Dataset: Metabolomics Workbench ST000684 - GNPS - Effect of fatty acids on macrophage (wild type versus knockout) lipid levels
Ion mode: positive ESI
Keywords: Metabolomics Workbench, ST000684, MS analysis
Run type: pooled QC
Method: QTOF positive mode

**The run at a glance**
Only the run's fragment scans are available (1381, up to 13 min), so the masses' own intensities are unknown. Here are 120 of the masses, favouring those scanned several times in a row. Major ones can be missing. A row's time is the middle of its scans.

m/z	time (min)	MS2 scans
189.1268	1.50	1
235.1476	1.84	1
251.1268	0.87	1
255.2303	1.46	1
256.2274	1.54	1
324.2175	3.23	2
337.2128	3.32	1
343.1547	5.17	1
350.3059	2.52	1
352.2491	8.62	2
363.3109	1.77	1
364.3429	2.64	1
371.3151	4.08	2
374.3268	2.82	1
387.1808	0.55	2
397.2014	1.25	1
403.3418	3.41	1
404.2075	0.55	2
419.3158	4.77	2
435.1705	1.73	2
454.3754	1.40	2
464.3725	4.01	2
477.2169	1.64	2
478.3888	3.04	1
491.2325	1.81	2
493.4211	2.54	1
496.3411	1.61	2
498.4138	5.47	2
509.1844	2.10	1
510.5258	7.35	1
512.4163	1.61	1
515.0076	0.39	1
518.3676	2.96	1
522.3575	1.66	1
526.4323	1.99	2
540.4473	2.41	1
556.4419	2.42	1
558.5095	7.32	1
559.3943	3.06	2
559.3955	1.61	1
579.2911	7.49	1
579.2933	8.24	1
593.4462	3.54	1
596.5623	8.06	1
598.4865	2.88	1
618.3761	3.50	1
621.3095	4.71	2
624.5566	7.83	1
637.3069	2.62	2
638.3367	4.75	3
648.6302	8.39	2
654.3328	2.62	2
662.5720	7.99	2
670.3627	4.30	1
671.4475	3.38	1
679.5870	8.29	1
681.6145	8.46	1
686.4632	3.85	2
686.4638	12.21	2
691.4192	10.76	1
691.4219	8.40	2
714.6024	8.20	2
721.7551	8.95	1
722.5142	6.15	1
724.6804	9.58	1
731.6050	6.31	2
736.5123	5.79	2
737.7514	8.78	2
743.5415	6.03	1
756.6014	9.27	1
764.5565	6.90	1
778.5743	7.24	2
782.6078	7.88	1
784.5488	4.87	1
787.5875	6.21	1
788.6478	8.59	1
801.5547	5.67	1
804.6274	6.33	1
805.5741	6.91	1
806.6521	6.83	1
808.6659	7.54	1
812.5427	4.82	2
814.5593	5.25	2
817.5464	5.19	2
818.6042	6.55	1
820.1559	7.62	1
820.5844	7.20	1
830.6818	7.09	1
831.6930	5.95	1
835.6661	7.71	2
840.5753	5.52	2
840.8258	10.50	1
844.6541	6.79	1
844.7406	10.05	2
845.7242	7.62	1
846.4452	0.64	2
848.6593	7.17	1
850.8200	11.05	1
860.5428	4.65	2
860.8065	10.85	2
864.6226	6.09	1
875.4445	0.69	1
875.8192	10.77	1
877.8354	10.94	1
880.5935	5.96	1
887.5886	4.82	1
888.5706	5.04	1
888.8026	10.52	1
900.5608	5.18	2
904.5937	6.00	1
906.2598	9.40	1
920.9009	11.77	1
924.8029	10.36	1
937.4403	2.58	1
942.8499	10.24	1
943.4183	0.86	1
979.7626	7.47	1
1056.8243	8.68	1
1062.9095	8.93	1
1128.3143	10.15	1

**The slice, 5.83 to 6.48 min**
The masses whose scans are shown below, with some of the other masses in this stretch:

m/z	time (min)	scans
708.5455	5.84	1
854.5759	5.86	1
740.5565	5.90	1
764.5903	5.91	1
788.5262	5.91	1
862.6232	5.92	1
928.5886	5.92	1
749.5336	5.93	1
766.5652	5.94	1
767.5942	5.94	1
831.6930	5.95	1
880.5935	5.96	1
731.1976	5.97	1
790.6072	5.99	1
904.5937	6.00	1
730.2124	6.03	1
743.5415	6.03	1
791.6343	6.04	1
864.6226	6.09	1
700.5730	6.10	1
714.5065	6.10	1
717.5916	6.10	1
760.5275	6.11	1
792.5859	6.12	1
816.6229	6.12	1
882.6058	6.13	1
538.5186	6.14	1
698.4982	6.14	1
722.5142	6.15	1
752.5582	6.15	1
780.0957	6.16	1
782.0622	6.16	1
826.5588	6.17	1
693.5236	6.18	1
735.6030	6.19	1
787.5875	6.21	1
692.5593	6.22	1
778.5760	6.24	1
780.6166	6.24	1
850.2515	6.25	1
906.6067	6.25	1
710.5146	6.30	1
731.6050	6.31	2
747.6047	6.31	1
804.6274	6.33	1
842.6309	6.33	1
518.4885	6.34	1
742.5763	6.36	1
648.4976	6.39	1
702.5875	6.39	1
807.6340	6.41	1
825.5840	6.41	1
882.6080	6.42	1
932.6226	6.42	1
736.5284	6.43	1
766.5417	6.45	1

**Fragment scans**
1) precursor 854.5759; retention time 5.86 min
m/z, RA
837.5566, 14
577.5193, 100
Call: phosphatidylinositol; PI 34:1; C43H81O13P; [M+NH4]+.
Peaks:
- 577.5193 = C37H69O4+

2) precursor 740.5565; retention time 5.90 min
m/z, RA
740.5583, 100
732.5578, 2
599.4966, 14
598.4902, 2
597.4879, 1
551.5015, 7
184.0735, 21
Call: Lipid: PC O-34:4 (C42H78NO7P, [M+H]+).
Peaks:
- 184.0735 = C5H15NO4P+
- 551.5015 = C35H67O4+ loss of C7H12NO3P
- 740.5583 = C42H79NO7P+ precursor

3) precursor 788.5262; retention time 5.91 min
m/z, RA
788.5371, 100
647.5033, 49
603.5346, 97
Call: phosphatidylethanolamine; PE 40:8; C45H74NO8P; [M+H]+.
Peaks:
- 603.5346 = C39H71O4+ loss of C6H4NO4P
- 647.5033 = C43H67O4+ loss of C2H8NO4P

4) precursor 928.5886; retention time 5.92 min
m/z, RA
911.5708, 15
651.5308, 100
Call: Lipid: PI 40:6 (C49H83O13P, [M+NH4]+).

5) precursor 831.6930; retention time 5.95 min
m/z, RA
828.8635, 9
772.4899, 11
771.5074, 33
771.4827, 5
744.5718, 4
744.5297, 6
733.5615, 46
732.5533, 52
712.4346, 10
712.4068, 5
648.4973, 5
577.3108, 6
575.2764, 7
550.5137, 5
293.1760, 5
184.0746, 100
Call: Ion formula probably C47H96N2O7P+. This scan alone may not settle the call.

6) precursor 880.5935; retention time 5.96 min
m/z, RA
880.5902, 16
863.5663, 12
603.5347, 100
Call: Ion C45H87NO13P+, likely [M+NH4]+ of C45H83O13P; structure open. Confidence 1.00. Class: Glycerophospholipids.
Peaks:
- 603.5347 = C39H71O4+
- 863.5663 = C45H84O13P+ loss of NH3
- 880.5902 = C45H87NO13P+ precursor

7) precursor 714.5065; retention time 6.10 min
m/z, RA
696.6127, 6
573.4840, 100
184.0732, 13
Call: Ion formula C39H73NO8P+; adduct and structure open. Confidence 1.00. Class: Glycerophospholipids.
Peaks:
- 184.0732 = C5H15NO4P+
- 573.4840 = C37H65O4+ loss of C2H8NO4P

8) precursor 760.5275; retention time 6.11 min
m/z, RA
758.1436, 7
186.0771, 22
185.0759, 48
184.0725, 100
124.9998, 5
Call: Lipid: PC O-36:8 (C44H74NO7P, [M+H]+).
Peaks:
- 124.9998 = C2H6O4P+
- 184.0725 = C5H15NO4P+

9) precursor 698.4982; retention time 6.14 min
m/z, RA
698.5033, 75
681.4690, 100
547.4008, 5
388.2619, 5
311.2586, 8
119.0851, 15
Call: Mass differences fit NH3 to 681.4690. By mass alone: 119.0851 C9H11+. No formula scored well. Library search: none.

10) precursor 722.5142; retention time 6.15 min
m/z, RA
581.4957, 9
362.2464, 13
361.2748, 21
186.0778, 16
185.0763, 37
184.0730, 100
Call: Ion formula C41H73NO7P+; adduct and structure open. Confidence 0.99.
Peaks:
- 184.0730 = C5H15NO4P+
- 361.2748 = C23H37O3+
- 581.4957 = C39H65O3+ loss of C2H8NO4P

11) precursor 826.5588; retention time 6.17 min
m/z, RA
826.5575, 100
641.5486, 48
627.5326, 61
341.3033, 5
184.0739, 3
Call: [M+H]+ of PS 39:4, C45H80NO10P (rule-based lipid annotation).
Peaks:
- 341.3033 = C21H41O3+
- 627.5326 = C41H71O4+ loss of C4H10NO6P
- 641.5486 = C42H73O4+ loss of C3H8NO6P
- 826.5575 = C45H81NO10P+ precursor

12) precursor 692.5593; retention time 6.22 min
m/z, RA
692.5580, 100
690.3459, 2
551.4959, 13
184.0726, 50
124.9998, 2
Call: Level 3: PC O-30:0 | C38H78NO7P | [M+H]+.
Peaks:
- 124.9998 = C2H6O4P+
- 184.0726 = C5H15NO4P+
- 692.5580 = C38H79NO7P+ precursor

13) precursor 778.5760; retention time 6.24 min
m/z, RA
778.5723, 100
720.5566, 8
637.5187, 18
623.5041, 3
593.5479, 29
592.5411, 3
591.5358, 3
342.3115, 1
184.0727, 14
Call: The ion is best explained as C45H81NO7P+.
Peaks:
- 184.0727 = C5H15NO4P+
- 591.5358 = C38H71O4+ loss of C7H10NO3P
- 593.5479 = C38H73O4+ loss of C7H8NO3P
- 778.5723 = C45H81NO7P+ precursor

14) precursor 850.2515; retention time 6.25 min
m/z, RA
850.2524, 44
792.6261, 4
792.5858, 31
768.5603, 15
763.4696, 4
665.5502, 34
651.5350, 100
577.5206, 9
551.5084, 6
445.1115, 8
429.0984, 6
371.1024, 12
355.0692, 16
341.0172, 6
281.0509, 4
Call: Likely siloxane background ion. This scan alone may not settle the call. Confidence 0.93.

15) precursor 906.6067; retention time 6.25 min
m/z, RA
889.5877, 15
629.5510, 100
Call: phosphatidylinositol; PI 38:3; C47H85O13P; [M+NH4]+.
Peaks:
- 629.5510 = C41H73O4+

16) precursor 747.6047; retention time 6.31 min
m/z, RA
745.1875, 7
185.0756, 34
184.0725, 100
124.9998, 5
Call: Ranked ion formulas (unconfirmed): C41H84N2O7P+, score 0.11. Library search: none.

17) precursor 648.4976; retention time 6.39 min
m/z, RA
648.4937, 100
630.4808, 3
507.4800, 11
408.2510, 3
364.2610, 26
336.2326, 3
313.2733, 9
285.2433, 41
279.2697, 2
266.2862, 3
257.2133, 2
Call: Ion C35H71NO7P+, likely [M+H]+ of C35H70NO7P; structure open. Confidence 0.99. Class: Glycerophospholipids.
Peaks:
- 279.2697 = C19H35O+
- 285.2433 = C17H33O3+
- 313.2733 = C19H37O3+
- 336.2326 = C23H30NO+
- 364.2610 = C18H39NO4P+
- 408.2510 = C19H39NO6P+
- 507.4800 = C33H63O3+ loss of C2H8NO4P
- 648.4937 = C35H71NO7P+ precursor

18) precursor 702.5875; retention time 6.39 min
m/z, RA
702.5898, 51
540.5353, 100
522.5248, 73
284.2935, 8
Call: [M+H]+ of C40H79NO8. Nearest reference: HexCer 34:0;O2; the fit is partial.
Peaks:
- 284.2935 = C18H38NO+
- 522.5248 = C34H68NO2+ loss of C6H12O6
- 540.5353 = C34H70NO3+ loss of C6H10O5
- 702.5898 = C40H80NO8+ precursor

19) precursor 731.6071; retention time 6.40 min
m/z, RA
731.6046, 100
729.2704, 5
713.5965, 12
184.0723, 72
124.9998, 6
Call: sphingomyelin; SM 36:1;O2; C41H83N2O6P; [M+H]+.
Peaks:
- 124.9998 = C2H6O4P+
- 184.0723 = C5H15NO4P+
- 713.5965 = C41H82N2O5P+ loss of H2O
- 731.6046 = C41H84N2O6P+ precursor

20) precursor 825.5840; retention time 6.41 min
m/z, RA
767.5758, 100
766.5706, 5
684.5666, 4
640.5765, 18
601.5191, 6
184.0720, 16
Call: Ion formula probably C46H83NO9P+. What was isolated is the M+1 isotope of that ion.

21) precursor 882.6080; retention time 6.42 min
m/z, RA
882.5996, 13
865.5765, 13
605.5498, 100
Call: Ion C45H89NO13P+, likely [M+NH4]+ of C45H85O13P; structure open. Confidence 1.00. Class: Glycerophospholipids.
Peaks:
- 605.5498 = C39H73O4+
- 865.5765 = C45H86O13P+ loss of NH3
- 882.5996 = C45H89NO13P+ precursor

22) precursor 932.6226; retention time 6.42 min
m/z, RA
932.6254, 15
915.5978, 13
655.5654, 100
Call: Ion C49H91NO13P+, likely [M+NH4]+ of C49H87O13P; structure open. Confidence 0.98.
Peaks:
- 655.5654 = C43H75O4+
- 915.5978 = C49H88O13P+ loss of NH3
- 932.6254 = C49H91NO13P+ precursor

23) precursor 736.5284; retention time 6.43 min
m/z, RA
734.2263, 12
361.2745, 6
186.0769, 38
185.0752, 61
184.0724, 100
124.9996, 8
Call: ether phosphatidylcholine; PC O-34:6; C42H74NO7P; [M+H]+. Only the total of carbons and double bonds is known.
Peaks:
- 124.9996 = C2H6O4P+
- 184.0724 = C5H15NO4P+
- 186.0769 = C8H12NO4+
- 361.2745 = C23H37O3+

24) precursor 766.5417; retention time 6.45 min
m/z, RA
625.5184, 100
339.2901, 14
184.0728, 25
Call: Ion formula C43H77NO8P+; adduct and structure open. Confidence 1.00.
Peaks:
- 184.0728 = C5H15NO4P+
- 339.2901 = C21H39O3+
- 625.5184 = C41H69O4+ loss of C2H8NO4P

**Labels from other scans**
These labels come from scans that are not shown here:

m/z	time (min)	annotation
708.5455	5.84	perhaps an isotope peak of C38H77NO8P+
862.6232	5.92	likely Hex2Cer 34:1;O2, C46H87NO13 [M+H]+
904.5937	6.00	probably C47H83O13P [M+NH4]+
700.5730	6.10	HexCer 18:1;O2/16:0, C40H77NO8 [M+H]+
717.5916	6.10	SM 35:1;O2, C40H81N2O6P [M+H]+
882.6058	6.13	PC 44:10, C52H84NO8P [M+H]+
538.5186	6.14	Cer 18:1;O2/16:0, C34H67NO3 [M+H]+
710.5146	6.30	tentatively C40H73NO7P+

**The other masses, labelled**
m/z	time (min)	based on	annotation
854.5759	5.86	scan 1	PI 34:1, C43H81O13P [M+NH4]+
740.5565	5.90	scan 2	PC O-34:4, C42H78NO7P [M+H]+
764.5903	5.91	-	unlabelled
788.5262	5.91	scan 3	PE 40:8, C45H74NO8P [M+H]+
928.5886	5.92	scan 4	PI 40:6, C49H83O13P [M+NH4]+
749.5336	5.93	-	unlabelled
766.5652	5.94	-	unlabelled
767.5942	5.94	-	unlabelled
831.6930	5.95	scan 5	tentatively C47H96N2O7P+
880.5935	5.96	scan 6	probably C45H83O13P [M+NH4]+
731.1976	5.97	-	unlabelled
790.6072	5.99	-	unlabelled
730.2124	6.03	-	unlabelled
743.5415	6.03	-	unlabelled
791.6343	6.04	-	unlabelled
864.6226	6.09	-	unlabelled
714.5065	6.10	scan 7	C39H73NO8P+
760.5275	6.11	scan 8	PC O-36:8, C44H74NO7P [M+H]+
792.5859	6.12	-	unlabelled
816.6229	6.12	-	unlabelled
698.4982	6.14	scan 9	unlabelled
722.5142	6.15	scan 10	C41H73NO7P+
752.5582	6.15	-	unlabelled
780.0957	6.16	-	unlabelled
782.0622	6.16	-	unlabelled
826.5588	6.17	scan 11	PS 39:4, C45H80NO10P [M+H]+
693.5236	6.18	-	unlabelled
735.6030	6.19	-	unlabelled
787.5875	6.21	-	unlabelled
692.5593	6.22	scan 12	PC O-30:0, C38H78NO7P [M+H]+
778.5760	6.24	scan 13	C45H81NO7P+
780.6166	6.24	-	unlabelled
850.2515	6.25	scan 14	probably a siloxane background ion
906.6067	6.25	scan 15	PI 38:3, C47H85O13P [M+NH4]+
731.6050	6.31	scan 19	SM 36:1;O2, C41H83N2O6P [M+H]+
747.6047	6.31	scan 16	unlabelled
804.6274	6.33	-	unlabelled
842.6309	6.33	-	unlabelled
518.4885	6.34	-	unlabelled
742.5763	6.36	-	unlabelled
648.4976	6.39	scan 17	probably C35H70NO7P [M+H]+
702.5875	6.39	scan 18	tentatively HexCer 34:0;O2 or an isomer, C40H79NO8 [M+H]+
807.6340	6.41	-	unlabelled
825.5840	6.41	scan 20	perhaps an isotope peak of C46H83NO9P+
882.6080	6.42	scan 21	probably C45H85O13P [M+NH4]+
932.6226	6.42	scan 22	probably C49H87O13P [M+NH4]+
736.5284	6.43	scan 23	PC O-34:6, C42H74NO7P [M+H]+
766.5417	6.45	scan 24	C43H77NO8P+